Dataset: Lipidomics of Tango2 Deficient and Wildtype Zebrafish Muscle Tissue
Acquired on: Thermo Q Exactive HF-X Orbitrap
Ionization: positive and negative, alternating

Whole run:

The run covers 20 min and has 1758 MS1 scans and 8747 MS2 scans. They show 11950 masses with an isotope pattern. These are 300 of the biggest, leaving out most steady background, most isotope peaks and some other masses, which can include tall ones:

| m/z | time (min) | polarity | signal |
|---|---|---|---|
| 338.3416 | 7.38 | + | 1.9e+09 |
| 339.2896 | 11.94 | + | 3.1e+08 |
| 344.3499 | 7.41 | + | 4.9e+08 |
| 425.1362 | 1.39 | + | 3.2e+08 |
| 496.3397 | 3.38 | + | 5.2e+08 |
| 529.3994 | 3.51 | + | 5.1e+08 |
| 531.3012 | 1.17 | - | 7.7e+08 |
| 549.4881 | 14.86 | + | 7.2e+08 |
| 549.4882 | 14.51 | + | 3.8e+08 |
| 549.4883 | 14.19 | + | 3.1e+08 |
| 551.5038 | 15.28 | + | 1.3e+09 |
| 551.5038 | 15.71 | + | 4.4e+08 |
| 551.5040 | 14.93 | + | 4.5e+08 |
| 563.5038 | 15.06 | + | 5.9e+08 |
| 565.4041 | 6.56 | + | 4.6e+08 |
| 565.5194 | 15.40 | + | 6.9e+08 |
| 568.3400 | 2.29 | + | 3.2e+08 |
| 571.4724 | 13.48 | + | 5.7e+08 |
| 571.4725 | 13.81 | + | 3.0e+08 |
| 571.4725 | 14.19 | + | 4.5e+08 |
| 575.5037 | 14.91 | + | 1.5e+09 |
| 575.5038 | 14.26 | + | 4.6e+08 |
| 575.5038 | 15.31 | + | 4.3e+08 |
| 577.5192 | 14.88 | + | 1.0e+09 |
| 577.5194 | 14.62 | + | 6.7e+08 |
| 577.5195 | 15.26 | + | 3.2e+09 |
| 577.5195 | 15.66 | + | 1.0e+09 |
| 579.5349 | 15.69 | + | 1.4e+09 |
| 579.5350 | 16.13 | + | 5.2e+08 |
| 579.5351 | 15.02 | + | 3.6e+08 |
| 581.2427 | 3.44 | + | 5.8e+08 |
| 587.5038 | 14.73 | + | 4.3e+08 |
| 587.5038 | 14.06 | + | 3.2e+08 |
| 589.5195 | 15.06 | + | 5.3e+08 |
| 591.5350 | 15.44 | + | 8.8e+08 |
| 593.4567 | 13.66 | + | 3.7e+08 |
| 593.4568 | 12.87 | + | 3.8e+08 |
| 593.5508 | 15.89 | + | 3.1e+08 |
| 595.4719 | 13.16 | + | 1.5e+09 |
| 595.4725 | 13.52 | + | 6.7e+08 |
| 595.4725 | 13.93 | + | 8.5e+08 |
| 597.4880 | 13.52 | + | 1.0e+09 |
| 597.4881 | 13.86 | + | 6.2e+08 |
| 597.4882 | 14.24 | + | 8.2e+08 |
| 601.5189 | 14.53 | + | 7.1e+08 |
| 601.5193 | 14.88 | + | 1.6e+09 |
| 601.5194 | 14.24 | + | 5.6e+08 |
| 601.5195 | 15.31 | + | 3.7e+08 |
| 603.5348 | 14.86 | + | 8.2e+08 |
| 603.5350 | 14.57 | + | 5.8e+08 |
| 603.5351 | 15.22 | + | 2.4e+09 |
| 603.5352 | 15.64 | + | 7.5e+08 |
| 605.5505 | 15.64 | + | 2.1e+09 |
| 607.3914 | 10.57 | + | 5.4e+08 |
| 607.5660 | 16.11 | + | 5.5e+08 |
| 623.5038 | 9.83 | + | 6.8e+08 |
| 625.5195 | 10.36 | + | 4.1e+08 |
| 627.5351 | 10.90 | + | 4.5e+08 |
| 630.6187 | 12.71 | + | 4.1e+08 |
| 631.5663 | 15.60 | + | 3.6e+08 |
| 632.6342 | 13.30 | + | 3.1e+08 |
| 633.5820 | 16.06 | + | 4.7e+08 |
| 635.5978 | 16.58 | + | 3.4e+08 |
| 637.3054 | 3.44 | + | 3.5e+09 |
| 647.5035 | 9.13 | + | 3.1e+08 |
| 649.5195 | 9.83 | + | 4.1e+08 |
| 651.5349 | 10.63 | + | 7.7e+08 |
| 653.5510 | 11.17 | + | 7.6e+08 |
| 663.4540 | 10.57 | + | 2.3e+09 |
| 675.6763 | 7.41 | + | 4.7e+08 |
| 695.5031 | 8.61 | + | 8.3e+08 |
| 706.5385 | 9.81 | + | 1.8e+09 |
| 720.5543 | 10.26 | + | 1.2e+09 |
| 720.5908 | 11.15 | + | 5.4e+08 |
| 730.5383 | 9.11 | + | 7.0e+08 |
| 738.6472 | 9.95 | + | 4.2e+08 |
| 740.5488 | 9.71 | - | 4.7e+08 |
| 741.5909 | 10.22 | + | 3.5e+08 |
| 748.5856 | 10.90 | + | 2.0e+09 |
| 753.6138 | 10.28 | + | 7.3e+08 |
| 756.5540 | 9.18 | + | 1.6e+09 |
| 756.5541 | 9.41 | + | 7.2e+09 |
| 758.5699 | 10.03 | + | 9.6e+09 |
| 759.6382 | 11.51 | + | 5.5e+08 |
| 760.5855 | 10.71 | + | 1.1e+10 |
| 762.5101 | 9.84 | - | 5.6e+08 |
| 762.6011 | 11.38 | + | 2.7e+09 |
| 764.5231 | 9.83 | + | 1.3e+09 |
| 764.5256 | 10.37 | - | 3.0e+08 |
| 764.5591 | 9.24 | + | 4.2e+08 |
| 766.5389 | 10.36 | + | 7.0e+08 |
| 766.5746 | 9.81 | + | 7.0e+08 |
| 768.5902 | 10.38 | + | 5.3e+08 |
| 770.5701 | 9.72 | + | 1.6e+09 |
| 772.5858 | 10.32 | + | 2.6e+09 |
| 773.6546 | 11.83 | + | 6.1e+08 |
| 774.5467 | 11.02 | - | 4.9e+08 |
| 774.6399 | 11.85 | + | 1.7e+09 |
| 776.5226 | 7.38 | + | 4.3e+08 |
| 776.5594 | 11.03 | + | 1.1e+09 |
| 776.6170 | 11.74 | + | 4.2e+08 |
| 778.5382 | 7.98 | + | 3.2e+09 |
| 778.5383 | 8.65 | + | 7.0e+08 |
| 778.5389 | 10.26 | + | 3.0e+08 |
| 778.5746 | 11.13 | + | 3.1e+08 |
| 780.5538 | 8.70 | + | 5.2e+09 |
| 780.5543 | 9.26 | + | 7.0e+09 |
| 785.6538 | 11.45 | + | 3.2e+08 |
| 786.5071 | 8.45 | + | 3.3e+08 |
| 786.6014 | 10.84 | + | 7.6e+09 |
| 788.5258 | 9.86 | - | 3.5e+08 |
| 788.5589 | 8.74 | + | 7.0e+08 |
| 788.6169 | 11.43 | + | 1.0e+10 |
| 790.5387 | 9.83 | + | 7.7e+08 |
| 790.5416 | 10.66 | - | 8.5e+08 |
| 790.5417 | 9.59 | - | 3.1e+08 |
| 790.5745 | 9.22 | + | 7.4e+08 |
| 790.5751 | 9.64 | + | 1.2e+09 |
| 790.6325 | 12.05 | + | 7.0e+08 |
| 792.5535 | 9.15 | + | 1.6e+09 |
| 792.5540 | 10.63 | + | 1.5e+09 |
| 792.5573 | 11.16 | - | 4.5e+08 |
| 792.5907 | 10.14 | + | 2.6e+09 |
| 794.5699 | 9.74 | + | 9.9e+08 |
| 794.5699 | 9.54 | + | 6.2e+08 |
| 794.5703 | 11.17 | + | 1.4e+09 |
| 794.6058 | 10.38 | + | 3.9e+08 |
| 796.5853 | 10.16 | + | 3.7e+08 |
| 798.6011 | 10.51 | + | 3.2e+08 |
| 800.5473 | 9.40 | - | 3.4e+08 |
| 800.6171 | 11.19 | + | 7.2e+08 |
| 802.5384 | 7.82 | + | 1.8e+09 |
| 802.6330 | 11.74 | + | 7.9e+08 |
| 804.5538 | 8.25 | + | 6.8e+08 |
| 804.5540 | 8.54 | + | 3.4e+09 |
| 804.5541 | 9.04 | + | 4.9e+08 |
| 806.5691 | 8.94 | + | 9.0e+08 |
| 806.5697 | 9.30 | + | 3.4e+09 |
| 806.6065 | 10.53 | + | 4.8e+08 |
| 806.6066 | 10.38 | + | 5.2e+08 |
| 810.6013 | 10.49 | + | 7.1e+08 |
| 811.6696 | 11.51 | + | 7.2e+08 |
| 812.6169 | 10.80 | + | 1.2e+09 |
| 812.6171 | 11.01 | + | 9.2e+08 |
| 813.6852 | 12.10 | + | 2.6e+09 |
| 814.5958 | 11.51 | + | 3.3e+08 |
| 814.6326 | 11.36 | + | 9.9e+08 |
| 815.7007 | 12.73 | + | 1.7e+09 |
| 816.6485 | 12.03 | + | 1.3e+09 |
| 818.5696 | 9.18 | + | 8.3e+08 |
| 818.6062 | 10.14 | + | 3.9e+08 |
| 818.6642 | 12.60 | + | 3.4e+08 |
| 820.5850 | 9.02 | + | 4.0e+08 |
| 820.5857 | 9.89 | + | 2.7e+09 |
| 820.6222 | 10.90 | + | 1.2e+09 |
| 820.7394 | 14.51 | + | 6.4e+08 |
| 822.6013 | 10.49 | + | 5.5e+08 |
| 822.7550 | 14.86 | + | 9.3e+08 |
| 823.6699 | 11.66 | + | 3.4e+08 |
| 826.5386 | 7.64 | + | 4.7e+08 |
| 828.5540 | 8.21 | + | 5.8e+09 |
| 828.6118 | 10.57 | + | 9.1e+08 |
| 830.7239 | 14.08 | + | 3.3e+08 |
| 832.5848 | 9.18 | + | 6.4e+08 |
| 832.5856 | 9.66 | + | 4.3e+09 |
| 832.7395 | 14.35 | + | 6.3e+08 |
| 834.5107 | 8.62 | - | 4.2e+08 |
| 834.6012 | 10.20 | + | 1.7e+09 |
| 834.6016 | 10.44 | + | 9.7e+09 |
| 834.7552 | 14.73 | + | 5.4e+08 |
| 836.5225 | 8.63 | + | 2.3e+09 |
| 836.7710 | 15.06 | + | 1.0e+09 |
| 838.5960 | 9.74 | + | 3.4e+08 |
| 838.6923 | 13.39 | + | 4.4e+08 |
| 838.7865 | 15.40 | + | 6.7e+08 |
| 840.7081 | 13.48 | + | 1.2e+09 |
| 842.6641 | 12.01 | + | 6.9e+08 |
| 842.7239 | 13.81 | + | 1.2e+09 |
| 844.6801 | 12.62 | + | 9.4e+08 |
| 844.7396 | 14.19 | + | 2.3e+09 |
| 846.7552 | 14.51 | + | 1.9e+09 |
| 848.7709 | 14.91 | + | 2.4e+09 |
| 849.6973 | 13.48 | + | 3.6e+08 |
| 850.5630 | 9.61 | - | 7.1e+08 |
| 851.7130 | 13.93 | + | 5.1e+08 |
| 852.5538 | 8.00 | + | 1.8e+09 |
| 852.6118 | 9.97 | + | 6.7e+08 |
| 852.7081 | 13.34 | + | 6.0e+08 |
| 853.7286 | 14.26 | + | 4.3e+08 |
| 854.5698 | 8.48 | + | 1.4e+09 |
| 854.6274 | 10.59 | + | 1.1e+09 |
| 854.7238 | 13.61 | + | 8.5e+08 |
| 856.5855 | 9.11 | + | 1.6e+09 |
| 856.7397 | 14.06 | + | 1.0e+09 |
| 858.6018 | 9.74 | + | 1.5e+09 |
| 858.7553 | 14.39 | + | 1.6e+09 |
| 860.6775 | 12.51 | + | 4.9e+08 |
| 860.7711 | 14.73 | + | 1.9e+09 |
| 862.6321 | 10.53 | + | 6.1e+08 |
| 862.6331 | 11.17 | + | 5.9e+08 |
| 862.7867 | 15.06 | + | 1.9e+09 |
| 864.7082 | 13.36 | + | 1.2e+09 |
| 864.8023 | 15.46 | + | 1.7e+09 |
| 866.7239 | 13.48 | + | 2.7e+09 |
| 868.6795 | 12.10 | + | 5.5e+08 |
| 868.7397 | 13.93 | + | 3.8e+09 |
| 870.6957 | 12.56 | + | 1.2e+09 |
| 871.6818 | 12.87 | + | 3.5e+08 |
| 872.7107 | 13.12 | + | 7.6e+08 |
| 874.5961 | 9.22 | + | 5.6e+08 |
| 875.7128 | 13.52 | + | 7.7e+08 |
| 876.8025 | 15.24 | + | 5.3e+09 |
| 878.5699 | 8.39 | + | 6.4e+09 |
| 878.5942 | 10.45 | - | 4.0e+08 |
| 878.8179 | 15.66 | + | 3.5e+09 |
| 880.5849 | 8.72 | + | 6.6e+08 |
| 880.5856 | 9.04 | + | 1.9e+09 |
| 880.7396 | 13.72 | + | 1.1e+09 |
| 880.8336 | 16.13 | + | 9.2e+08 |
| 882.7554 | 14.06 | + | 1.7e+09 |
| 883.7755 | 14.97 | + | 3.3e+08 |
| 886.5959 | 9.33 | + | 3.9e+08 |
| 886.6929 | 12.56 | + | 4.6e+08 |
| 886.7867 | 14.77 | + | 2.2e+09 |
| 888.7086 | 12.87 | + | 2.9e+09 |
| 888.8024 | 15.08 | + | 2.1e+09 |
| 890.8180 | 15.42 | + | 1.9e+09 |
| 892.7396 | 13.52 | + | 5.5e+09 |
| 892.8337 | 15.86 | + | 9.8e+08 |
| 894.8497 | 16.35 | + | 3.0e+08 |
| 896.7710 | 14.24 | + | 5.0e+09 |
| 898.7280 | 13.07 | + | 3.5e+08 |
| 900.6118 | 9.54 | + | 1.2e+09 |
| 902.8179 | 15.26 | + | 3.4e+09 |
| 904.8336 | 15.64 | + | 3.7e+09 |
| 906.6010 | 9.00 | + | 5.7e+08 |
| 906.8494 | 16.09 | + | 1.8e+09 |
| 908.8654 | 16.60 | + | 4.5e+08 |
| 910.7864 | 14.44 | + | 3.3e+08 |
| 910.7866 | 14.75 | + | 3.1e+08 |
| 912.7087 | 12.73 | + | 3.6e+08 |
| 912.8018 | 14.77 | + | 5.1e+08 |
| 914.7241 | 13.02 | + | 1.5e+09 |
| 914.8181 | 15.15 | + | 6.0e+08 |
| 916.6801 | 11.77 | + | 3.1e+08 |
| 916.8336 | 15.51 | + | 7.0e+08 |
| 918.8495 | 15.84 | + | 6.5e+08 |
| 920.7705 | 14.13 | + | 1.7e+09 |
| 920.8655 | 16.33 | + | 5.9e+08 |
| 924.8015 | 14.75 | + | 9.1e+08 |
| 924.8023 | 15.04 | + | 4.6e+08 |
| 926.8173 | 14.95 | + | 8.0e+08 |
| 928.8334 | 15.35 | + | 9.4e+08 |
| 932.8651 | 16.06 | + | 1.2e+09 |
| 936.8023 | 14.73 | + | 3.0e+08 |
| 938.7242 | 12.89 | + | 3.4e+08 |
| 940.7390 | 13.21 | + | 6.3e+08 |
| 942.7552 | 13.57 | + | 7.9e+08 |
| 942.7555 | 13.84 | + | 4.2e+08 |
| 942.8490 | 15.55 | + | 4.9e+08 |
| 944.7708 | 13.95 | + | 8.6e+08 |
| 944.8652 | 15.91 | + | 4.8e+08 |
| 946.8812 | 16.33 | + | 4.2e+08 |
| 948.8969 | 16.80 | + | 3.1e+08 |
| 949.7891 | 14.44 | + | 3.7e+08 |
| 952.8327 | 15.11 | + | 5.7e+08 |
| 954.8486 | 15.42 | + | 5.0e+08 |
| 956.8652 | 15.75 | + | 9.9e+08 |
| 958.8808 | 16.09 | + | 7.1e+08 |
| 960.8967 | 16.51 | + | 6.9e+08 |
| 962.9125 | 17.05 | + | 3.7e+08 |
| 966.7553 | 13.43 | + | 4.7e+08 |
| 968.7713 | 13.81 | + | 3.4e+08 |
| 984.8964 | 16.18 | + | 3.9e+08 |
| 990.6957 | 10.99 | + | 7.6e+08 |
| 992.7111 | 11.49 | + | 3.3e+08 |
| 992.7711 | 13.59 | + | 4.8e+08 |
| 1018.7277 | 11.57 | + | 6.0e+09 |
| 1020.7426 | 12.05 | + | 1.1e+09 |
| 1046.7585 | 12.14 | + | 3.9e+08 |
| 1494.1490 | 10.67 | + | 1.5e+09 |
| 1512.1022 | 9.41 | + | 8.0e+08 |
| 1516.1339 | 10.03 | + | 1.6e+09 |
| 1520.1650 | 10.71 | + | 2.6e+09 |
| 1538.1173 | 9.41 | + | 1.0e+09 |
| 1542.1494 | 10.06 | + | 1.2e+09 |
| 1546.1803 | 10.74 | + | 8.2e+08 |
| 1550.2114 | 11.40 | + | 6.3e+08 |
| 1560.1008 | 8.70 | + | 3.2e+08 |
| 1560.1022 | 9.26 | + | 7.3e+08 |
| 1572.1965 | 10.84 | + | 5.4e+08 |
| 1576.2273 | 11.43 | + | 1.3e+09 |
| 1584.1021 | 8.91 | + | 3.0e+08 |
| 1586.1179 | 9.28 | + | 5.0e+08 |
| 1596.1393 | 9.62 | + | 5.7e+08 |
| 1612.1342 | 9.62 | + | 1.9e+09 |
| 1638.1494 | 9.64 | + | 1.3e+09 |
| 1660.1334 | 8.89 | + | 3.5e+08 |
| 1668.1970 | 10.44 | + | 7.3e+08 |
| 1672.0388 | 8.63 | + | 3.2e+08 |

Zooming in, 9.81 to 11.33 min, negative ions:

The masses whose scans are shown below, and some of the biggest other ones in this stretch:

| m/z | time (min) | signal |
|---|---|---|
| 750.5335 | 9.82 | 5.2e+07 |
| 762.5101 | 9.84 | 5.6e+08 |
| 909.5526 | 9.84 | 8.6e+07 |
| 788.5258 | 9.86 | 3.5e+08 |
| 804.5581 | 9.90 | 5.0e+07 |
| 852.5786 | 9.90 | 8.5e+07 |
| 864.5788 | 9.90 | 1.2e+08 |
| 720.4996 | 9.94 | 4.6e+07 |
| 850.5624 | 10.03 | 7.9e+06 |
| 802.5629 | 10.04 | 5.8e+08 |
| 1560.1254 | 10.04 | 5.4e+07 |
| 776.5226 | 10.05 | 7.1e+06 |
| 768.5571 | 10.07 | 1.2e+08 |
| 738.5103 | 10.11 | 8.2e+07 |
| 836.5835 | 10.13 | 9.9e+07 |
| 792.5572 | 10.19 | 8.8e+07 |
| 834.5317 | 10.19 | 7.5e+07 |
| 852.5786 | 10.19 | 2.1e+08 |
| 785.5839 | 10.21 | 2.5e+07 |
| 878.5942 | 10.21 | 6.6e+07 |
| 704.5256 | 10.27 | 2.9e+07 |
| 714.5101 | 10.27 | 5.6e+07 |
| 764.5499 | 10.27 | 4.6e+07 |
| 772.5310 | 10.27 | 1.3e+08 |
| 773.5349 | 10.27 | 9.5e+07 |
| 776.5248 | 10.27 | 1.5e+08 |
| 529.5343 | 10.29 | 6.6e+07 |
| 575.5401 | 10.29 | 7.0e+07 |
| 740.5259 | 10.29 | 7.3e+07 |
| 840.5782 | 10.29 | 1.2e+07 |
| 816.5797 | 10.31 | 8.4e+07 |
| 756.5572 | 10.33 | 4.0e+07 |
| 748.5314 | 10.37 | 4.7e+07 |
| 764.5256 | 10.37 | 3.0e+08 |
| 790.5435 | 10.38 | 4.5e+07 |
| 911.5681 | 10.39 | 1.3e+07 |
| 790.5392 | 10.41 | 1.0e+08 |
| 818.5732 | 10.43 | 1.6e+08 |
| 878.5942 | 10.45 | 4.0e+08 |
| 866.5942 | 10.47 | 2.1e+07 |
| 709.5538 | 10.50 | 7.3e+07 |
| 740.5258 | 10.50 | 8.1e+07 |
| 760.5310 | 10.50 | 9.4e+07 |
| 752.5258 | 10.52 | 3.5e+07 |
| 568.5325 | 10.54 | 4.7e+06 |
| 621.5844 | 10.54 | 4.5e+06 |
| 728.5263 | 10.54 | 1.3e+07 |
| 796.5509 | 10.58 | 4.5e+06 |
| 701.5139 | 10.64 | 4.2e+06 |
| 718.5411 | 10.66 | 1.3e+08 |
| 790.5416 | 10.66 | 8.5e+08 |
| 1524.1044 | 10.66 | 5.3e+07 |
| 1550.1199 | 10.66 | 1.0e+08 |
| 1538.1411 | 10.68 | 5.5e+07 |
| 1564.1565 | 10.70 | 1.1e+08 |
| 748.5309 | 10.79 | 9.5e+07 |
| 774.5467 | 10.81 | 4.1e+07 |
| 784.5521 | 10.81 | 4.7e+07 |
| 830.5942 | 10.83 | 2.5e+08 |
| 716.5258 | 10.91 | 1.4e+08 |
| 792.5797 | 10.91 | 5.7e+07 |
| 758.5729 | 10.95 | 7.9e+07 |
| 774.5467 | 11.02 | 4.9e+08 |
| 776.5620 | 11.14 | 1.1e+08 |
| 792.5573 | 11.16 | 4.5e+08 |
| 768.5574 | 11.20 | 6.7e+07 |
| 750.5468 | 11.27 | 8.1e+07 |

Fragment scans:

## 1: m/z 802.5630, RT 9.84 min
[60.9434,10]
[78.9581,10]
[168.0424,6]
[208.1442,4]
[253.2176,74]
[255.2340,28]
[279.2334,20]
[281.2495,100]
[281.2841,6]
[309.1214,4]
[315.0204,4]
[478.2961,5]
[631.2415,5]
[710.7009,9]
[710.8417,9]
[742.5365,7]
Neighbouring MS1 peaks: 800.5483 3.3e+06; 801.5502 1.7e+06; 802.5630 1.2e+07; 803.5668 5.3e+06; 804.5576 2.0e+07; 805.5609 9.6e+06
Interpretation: Likely formula C42H80NO8P ([M+HCOO]-, ion C43H81NO10P-). (p = 0.95).
Peak assignments: 478.2961 = C23H45NO7P-; 281.2495 = C18H33O2-; 279.2334 = C18H31O2-; 255.2340 = C16H31O2-; 253.2176 = C16H29O2-

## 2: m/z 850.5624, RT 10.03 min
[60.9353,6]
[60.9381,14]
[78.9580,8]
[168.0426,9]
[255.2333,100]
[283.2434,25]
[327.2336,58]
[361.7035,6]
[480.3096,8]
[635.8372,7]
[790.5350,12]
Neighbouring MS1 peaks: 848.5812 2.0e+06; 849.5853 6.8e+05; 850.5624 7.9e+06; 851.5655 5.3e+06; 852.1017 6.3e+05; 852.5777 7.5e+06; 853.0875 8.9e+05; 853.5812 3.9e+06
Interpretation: [M+HCOO]- of PC 38:6, C46H80NO8P. (p = 0.91).
Peak assignments: 327.2336 = C22H31O2-; 283.2434 = C21H31-; 255.2333 = C16H31O2-

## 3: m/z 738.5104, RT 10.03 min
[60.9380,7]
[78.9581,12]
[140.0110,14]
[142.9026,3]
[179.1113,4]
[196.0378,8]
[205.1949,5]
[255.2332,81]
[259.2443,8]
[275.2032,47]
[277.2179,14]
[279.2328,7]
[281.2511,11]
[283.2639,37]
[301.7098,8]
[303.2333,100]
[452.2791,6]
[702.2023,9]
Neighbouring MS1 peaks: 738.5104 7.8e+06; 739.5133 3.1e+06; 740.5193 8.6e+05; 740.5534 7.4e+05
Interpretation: Fragments are those of a phosphatidylethanolamine. Mass fits PE 36:4, C41H74NO8P, as [M-H]-.
Peak assignments: 452.2791 = C21H43NO7P-; 303.2333 = C20H31O2-; 277.2179 = C18H29O2-; 275.2032 = C18H27O2-; 259.2443 = C19H31-; 255.2332 = C16H31O2-

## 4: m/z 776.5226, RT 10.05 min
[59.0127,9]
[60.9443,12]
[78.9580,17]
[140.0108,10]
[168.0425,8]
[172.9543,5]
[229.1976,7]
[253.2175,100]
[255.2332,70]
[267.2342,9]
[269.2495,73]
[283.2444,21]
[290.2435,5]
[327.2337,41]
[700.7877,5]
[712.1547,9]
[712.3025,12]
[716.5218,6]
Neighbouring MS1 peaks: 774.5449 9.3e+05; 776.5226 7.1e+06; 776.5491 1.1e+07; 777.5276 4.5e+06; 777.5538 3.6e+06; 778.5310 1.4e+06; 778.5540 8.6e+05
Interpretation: Likely formula C44H76NO8P ([M-H]-, ion C44H75NO8P-). (p = 0.96). Class: Glycerophospholipids.
Peak assignments: 327.2337 = C22H31O2-; 283.2444 = C21H31-; 269.2495 = C17H33O2-; 267.2342 = C17H31O2-; 255.2332 = C16H31O2-; 253.2175 = C16H29O2-; 229.1976 = C17H25-

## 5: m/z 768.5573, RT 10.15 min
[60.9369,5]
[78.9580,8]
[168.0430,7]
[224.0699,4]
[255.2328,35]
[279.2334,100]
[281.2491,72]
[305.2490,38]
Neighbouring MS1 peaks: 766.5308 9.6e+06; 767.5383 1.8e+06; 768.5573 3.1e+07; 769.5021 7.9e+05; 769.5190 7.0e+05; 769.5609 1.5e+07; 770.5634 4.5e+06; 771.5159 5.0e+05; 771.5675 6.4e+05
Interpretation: [M-H]- of PE 38:3, C43H80NO8P. (p = 0.95).
Peak assignments: 305.2490 = C20H33O2-; 281.2491 = C18H33O2-; 279.2334 = C18H31O2-; 224.0699 = C7H15NO5P-; 168.0430 = C4H11NO4P-

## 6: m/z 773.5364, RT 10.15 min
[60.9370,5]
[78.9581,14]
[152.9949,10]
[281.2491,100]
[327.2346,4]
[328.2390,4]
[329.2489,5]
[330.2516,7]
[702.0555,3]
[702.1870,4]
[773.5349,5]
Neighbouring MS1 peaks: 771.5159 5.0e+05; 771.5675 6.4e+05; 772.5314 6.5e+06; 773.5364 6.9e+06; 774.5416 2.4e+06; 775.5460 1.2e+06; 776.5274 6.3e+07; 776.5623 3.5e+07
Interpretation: Likely formula C42H79O10P ([M-H]-, ion C42H78O10P-). This scan alone may not settle the call. (p = 0.86).
Peak assignments: 773.5349 = precursor; 281.2491 = C18H33O2-

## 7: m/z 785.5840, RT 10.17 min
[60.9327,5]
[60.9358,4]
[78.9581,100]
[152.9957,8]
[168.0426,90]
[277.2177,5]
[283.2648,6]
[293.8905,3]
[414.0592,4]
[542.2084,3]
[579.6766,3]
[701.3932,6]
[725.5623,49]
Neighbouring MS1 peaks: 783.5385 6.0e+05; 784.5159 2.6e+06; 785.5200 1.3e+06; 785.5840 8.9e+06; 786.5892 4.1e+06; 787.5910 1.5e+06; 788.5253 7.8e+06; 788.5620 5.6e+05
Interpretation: Precursor ion composition C43H82N2O8P-; no structure assigned.
Peak assignments: 725.5623 = C41H78N2O6P-; 283.2648 = C18H35O2-; 277.2177 = C18H29O2-; 168.0426 = C8H8O4-•

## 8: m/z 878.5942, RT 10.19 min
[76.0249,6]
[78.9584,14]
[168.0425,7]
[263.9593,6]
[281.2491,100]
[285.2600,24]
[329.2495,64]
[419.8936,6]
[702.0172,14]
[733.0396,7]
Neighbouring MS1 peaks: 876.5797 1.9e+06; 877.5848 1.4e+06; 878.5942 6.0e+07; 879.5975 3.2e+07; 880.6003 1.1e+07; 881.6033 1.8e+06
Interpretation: Likely formula C48H84NO8P ([M+HCOO]-, ion C49H85NO10P-). (p = 0.94). Class: Glycerophospholipids.
Peak assignments: 329.2495 = C22H33O2-; 285.2600 = C21H33-; 281.2491 = C18H33O2-

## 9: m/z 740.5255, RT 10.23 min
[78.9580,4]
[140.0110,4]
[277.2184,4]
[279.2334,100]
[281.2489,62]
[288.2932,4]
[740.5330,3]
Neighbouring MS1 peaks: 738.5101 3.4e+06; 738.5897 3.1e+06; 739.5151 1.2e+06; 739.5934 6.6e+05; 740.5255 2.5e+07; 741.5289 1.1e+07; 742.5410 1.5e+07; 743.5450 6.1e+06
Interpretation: [M-H]- of PE 18:1_18:2, C41H76NO8P (rule-based lipid annotation).
Peak assignments: 740.5330 = precursor; 281.2489 = C18H33O2-; 279.2334 = C18H31O2-; 277.2184 = C18H29O2-

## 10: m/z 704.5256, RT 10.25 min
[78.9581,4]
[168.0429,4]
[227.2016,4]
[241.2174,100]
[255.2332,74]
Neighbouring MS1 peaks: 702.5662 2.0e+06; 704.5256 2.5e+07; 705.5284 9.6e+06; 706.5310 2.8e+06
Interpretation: The ion is C38H75NO8P-.

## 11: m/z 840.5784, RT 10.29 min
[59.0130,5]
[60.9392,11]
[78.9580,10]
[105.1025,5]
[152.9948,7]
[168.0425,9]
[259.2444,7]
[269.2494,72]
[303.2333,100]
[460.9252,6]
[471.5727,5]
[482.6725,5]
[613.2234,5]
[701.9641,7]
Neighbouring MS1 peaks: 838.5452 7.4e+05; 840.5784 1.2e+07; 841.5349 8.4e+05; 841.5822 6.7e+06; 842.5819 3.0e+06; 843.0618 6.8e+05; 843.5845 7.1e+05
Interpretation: The ion is C46H83NO10P-. (p = 0.97). Class: Glycerophospholipids. This scan alone may not settle the call.
Peak assignments: 303.2333 = C20H31O2-; 269.2494 = C17H33O2-; 259.2444 = C19H31-

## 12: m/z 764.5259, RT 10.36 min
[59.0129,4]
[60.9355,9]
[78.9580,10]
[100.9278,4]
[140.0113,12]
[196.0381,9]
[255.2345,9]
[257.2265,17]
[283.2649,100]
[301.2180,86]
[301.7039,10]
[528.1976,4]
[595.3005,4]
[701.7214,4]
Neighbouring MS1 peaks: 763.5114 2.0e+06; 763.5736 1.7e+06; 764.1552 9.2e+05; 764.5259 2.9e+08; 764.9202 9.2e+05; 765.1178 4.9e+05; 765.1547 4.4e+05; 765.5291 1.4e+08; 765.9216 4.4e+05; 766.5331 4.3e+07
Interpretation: Level 3: PE 18:0_20:5 | C43H76NO8P | [M-H]-.
Peak assignments: 301.2180 = C20H29O2-; 283.2649 = C18H35O2-; 255.2345 = C16H31O2-; 196.0381 = C5H11NO5P-; 140.0113 = C6H4O4-•

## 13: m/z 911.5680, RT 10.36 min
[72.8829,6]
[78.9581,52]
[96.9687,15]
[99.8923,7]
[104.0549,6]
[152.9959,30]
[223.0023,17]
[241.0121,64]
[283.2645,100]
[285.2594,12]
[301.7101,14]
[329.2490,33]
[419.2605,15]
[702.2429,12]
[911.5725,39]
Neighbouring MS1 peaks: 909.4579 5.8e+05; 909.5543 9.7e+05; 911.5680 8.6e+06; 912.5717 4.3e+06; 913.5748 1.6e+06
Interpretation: Level 3: PI 18:0_22:5 | C49H85O13P | [M-H]-.
Peak assignments: 911.5725 = precursor; 419.2605 = C28H35O3-; 329.2490 = C22H33O2-; 285.2594 = C21H33-; 283.2645 = C18H35O2-; 241.0121 = C6H10O8P-; 223.0023 = C6H8O7P-; 152.9959 = C3H6O5P-

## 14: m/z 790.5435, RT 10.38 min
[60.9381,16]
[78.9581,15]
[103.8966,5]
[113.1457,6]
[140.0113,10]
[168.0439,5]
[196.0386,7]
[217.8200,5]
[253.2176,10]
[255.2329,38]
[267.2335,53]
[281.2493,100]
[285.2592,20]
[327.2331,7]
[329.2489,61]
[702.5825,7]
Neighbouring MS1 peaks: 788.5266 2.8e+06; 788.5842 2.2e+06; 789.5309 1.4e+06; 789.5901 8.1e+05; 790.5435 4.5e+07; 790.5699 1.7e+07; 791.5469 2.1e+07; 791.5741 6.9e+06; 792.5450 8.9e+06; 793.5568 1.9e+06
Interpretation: Fragments are those of a phosphatidylethanolamine. Mass fits PE 18:1_22:5, C45H78NO8P, as [M-H]-.
Peak assignments: 329.2489 = C22H33O2-; 327.2331 = C15H36O5P-; 285.2592 = C21H33-; 281.2493 = C18H33O2-; 267.2335 = C17H31O2-; 253.2176 = C16H29O2-; 196.0386 = C5H11NO5P-; 168.0439 = C4H11NO4P-; 140.0113 = C6H4O4-•

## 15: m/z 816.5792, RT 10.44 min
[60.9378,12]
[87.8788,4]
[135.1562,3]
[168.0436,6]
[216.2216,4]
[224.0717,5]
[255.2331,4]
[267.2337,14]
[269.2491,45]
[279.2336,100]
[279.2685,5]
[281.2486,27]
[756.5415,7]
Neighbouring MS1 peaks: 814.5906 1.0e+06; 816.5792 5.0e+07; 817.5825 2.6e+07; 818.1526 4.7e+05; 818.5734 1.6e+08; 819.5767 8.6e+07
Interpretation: Tentative composition C44H83NO10P-.
Peak assignments: 279.2336 = C18H31O2-; 269.2491 = C17H33O2-; 267.2337 = C17H31O2-; 168.0436 = C4H11NO4P-

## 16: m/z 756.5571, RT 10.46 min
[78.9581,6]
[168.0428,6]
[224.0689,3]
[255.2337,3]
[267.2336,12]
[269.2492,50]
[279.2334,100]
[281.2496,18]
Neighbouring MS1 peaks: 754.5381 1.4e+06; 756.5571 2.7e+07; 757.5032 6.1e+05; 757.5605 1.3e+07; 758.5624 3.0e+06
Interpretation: The ion is C42H79NO8P-. (p = 0.99). Class: Glycerophospholipids.
Peak assignments: 281.2496 = C18H33O2-; 279.2334 = C18H31O2-; 269.2492 = C17H33O2-; 267.2336 = C17H31O2-

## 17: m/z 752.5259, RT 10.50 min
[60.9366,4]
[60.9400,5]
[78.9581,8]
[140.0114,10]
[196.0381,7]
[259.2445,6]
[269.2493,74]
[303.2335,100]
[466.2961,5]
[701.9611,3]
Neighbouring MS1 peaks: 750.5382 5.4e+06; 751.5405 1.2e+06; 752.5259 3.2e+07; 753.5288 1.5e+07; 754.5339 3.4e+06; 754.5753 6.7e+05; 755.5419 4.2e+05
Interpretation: Level 3: PE 17:0_20:4 | C42H76NO8P | [M-H]-.
Peak assignments: 466.2961 = C22H45NO7P-; 303.2335 = C20H31O2-; 269.2493 = C17H33O2-; 259.2445 = C19H31-; 196.0381 = C5H11NO5P-

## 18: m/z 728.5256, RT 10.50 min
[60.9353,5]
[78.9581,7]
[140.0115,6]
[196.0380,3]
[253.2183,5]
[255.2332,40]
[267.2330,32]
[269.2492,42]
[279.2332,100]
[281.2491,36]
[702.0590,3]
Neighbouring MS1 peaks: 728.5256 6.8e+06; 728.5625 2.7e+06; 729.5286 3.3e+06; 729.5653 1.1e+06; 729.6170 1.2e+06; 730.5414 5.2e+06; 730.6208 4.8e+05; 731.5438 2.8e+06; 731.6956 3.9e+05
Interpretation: Level 3: PE 35:2 | C40H76NO8P | [M-H]-.
Peak assignments: 281.2491 = C18H33O2-; 279.2332 = C18H31O2-; 269.2492 = C17H33O2-; 255.2332 = C16H31O2-; 253.2183 = C16H29O2-; 140.0115 = C2H7NO4P-

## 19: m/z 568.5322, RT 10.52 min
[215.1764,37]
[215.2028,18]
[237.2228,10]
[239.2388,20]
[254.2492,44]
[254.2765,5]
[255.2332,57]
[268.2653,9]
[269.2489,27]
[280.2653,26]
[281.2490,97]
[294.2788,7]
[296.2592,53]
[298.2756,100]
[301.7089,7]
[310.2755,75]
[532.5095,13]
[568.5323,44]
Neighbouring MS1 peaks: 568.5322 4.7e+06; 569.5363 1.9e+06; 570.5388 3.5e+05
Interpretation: The ion is C35H70NO4-. (p = 0.97).
Peak assignments: 568.5323 = precursor; 310.2755 = C19H36NO2-; 298.2756 = C18H36NO2-; 281.2490 = C18H33O2-; 280.2653 = C18H34NO-; 269.2489 = C17H33O2-; 268.2653 = C17H34NO-; 255.2332 = C16H31O2-; 254.2492 = C16H32NO-; 239.2388 = C16H31O-; 237.2228 = C16H29O-; 215.2028 = C13H27O2-

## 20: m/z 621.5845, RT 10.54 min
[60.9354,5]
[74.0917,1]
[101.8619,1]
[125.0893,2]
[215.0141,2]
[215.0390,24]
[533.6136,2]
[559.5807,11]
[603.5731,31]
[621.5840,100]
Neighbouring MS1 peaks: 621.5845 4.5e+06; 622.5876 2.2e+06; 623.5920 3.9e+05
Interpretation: Tentative composition C40H77O4-.

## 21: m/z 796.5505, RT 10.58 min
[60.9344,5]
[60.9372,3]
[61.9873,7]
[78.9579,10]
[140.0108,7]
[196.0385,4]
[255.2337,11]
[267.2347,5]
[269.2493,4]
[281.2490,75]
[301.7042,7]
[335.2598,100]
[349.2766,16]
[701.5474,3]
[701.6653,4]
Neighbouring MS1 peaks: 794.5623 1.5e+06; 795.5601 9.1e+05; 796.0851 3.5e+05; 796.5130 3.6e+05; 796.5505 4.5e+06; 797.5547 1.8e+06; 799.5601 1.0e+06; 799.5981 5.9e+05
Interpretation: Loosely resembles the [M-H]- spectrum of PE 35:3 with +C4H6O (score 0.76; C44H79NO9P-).

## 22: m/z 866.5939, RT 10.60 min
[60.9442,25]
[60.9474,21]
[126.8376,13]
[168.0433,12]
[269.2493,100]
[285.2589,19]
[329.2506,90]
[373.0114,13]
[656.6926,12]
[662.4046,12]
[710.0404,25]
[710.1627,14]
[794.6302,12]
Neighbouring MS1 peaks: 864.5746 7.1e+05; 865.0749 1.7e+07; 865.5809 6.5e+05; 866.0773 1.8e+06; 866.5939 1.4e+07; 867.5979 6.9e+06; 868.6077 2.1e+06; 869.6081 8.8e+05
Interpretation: Tentative composition C48H85NO10P-.
Peak assignments: 662.4046 = C33H61NO10P-; 329.2506 = C22H33O2-; 269.2493 = C17H33O2-; 168.0433 = C4H11NO4P-

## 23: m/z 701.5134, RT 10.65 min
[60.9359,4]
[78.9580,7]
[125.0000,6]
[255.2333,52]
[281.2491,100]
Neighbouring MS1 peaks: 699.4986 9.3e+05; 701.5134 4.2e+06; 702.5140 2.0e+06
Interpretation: Lipid *OCC(COP(=O)(O)OCC)O* with * = 2 chains, 34:1 in total (C39H75O8P, [M-H]-), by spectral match.
Peak assignments: 281.2491 = C18H33O2-; 255.2333 = C16H31O2-

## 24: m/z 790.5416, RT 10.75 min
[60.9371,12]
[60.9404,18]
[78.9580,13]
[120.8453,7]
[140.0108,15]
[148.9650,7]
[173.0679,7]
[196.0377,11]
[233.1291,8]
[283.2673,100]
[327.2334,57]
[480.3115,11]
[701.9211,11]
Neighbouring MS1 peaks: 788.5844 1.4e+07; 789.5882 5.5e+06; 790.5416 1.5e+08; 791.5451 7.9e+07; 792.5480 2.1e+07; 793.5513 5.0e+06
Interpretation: The fragments point to phosphatidylethanolamine: PE 18:0_22:6, C45H78NO8P, [M-H]-. Chain lengths come from the fragments; sn-positions and double-bond positions are open.
Peak assignments: 480.3115 = C23H47NO7P-; 327.2334 = C22H31O2-; 196.0377 = C9H8O5-•; 148.9650 = C3H2O5P-

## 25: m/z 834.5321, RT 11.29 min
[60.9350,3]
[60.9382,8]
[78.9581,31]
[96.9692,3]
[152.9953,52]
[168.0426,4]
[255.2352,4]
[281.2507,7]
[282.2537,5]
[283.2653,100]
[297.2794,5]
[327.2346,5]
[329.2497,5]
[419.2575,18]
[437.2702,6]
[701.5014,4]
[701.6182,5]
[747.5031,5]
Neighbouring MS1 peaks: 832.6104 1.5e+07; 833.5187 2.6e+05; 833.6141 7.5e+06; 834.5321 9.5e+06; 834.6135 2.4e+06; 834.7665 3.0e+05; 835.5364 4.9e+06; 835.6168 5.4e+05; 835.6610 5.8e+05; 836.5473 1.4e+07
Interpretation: Likely formula C46H78NO10P ([M-H]-, ion C46H77NO10P-). (p = 0.96). Class: Glycerophospholipids.
Peak assignments: 419.2575 = C21H40O6P-; 329.2497 = C22H33O2-; 327.2346 = C22H31O2-; 283.2653 = C18H35O2-; 281.2507 = C18H33O2-

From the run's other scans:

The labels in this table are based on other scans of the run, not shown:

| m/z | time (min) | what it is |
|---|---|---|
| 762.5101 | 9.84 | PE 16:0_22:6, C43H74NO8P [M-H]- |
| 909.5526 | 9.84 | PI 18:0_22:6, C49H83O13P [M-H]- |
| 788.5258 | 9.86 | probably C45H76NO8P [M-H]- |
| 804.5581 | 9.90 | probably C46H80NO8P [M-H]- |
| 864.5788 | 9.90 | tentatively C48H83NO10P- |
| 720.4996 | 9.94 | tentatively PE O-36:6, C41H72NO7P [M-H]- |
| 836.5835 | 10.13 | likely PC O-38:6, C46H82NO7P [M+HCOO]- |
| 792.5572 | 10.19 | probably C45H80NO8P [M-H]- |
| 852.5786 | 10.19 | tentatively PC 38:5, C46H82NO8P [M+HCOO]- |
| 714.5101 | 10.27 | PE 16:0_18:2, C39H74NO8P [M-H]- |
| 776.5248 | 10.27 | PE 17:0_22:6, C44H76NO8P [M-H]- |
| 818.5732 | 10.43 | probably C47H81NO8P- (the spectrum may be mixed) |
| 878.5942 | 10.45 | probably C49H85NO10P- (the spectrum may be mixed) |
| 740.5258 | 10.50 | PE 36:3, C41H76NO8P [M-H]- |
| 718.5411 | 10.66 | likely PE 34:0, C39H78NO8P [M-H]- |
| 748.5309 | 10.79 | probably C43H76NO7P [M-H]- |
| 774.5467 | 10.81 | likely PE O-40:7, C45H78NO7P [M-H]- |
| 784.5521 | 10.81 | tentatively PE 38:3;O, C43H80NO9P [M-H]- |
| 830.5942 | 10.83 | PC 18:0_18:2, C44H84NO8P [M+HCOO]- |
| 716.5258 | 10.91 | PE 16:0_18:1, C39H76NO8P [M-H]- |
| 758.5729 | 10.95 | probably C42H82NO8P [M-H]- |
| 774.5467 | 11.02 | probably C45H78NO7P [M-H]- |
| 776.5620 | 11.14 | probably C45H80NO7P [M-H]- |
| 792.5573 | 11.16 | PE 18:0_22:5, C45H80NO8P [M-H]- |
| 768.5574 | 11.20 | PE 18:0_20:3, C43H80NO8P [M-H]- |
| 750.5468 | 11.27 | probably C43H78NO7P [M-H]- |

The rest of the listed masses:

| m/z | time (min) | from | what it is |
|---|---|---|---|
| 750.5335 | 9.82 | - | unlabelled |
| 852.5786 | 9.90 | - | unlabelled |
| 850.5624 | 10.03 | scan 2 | PC 38:6, C46H80NO8P [M+HCOO]- |
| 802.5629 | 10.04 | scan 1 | probably C42H80NO8P [M+HCOO]- |
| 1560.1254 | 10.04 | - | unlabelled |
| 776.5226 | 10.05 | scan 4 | probably C44H76NO8P [M-H]- |
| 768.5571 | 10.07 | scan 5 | PE 38:3, C43H80NO8P [M-H]- |
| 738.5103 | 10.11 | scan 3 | PE 36:4, C41H74NO8P [M-H]- |
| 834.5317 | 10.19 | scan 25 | probably C46H78NO10P [M-H]- |
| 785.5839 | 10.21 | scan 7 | C43H82N2O8P- |
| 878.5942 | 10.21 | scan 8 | probably C48H84NO8P [M+HCOO]- |
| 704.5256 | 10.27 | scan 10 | probably C38H75NO8P- |
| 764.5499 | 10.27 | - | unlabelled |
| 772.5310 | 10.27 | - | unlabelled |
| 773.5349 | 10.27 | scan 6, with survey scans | probably an isotope peak of 772.5310, and not the ion that its scan alone suggests |
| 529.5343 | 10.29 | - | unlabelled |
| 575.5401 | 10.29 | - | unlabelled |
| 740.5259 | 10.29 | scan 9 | PE 18:1_18:2, C41H76NO8P [M-H]- |
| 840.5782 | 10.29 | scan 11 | probably C46H83NO10P- |
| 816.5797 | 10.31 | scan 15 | tentatively C44H83NO10P- |
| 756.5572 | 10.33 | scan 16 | C42H79NO8P- |
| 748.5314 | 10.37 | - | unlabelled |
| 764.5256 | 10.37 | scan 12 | PE 18:0_20:5, C43H76NO8P [M-H]- |
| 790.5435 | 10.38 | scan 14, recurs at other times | PE 18:1_22:5, C45H78NO8P [M-H]- (perhaps background, or a peak's tail) |
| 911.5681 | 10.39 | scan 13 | PI 18:0_22:5, C49H85O13P [M-H]- |
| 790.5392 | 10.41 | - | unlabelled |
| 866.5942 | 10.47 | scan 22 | tentatively C48H85NO10P- |
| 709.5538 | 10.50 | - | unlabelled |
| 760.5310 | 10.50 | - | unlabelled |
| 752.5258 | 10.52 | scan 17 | PE 17:0_20:4, C42H76NO8P [M-H]- |
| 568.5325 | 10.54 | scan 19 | C35H70NO4- |
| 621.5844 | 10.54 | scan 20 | tentatively C40H77O4- |
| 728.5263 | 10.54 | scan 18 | PE 35:2, C40H76NO8P [M-H]- |
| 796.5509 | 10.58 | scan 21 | unlabelled |
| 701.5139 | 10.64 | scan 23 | probably C39H75O8P [M-H]- |
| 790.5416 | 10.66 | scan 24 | PE 18:0_22:6, C45H78NO8P [M-H]- |
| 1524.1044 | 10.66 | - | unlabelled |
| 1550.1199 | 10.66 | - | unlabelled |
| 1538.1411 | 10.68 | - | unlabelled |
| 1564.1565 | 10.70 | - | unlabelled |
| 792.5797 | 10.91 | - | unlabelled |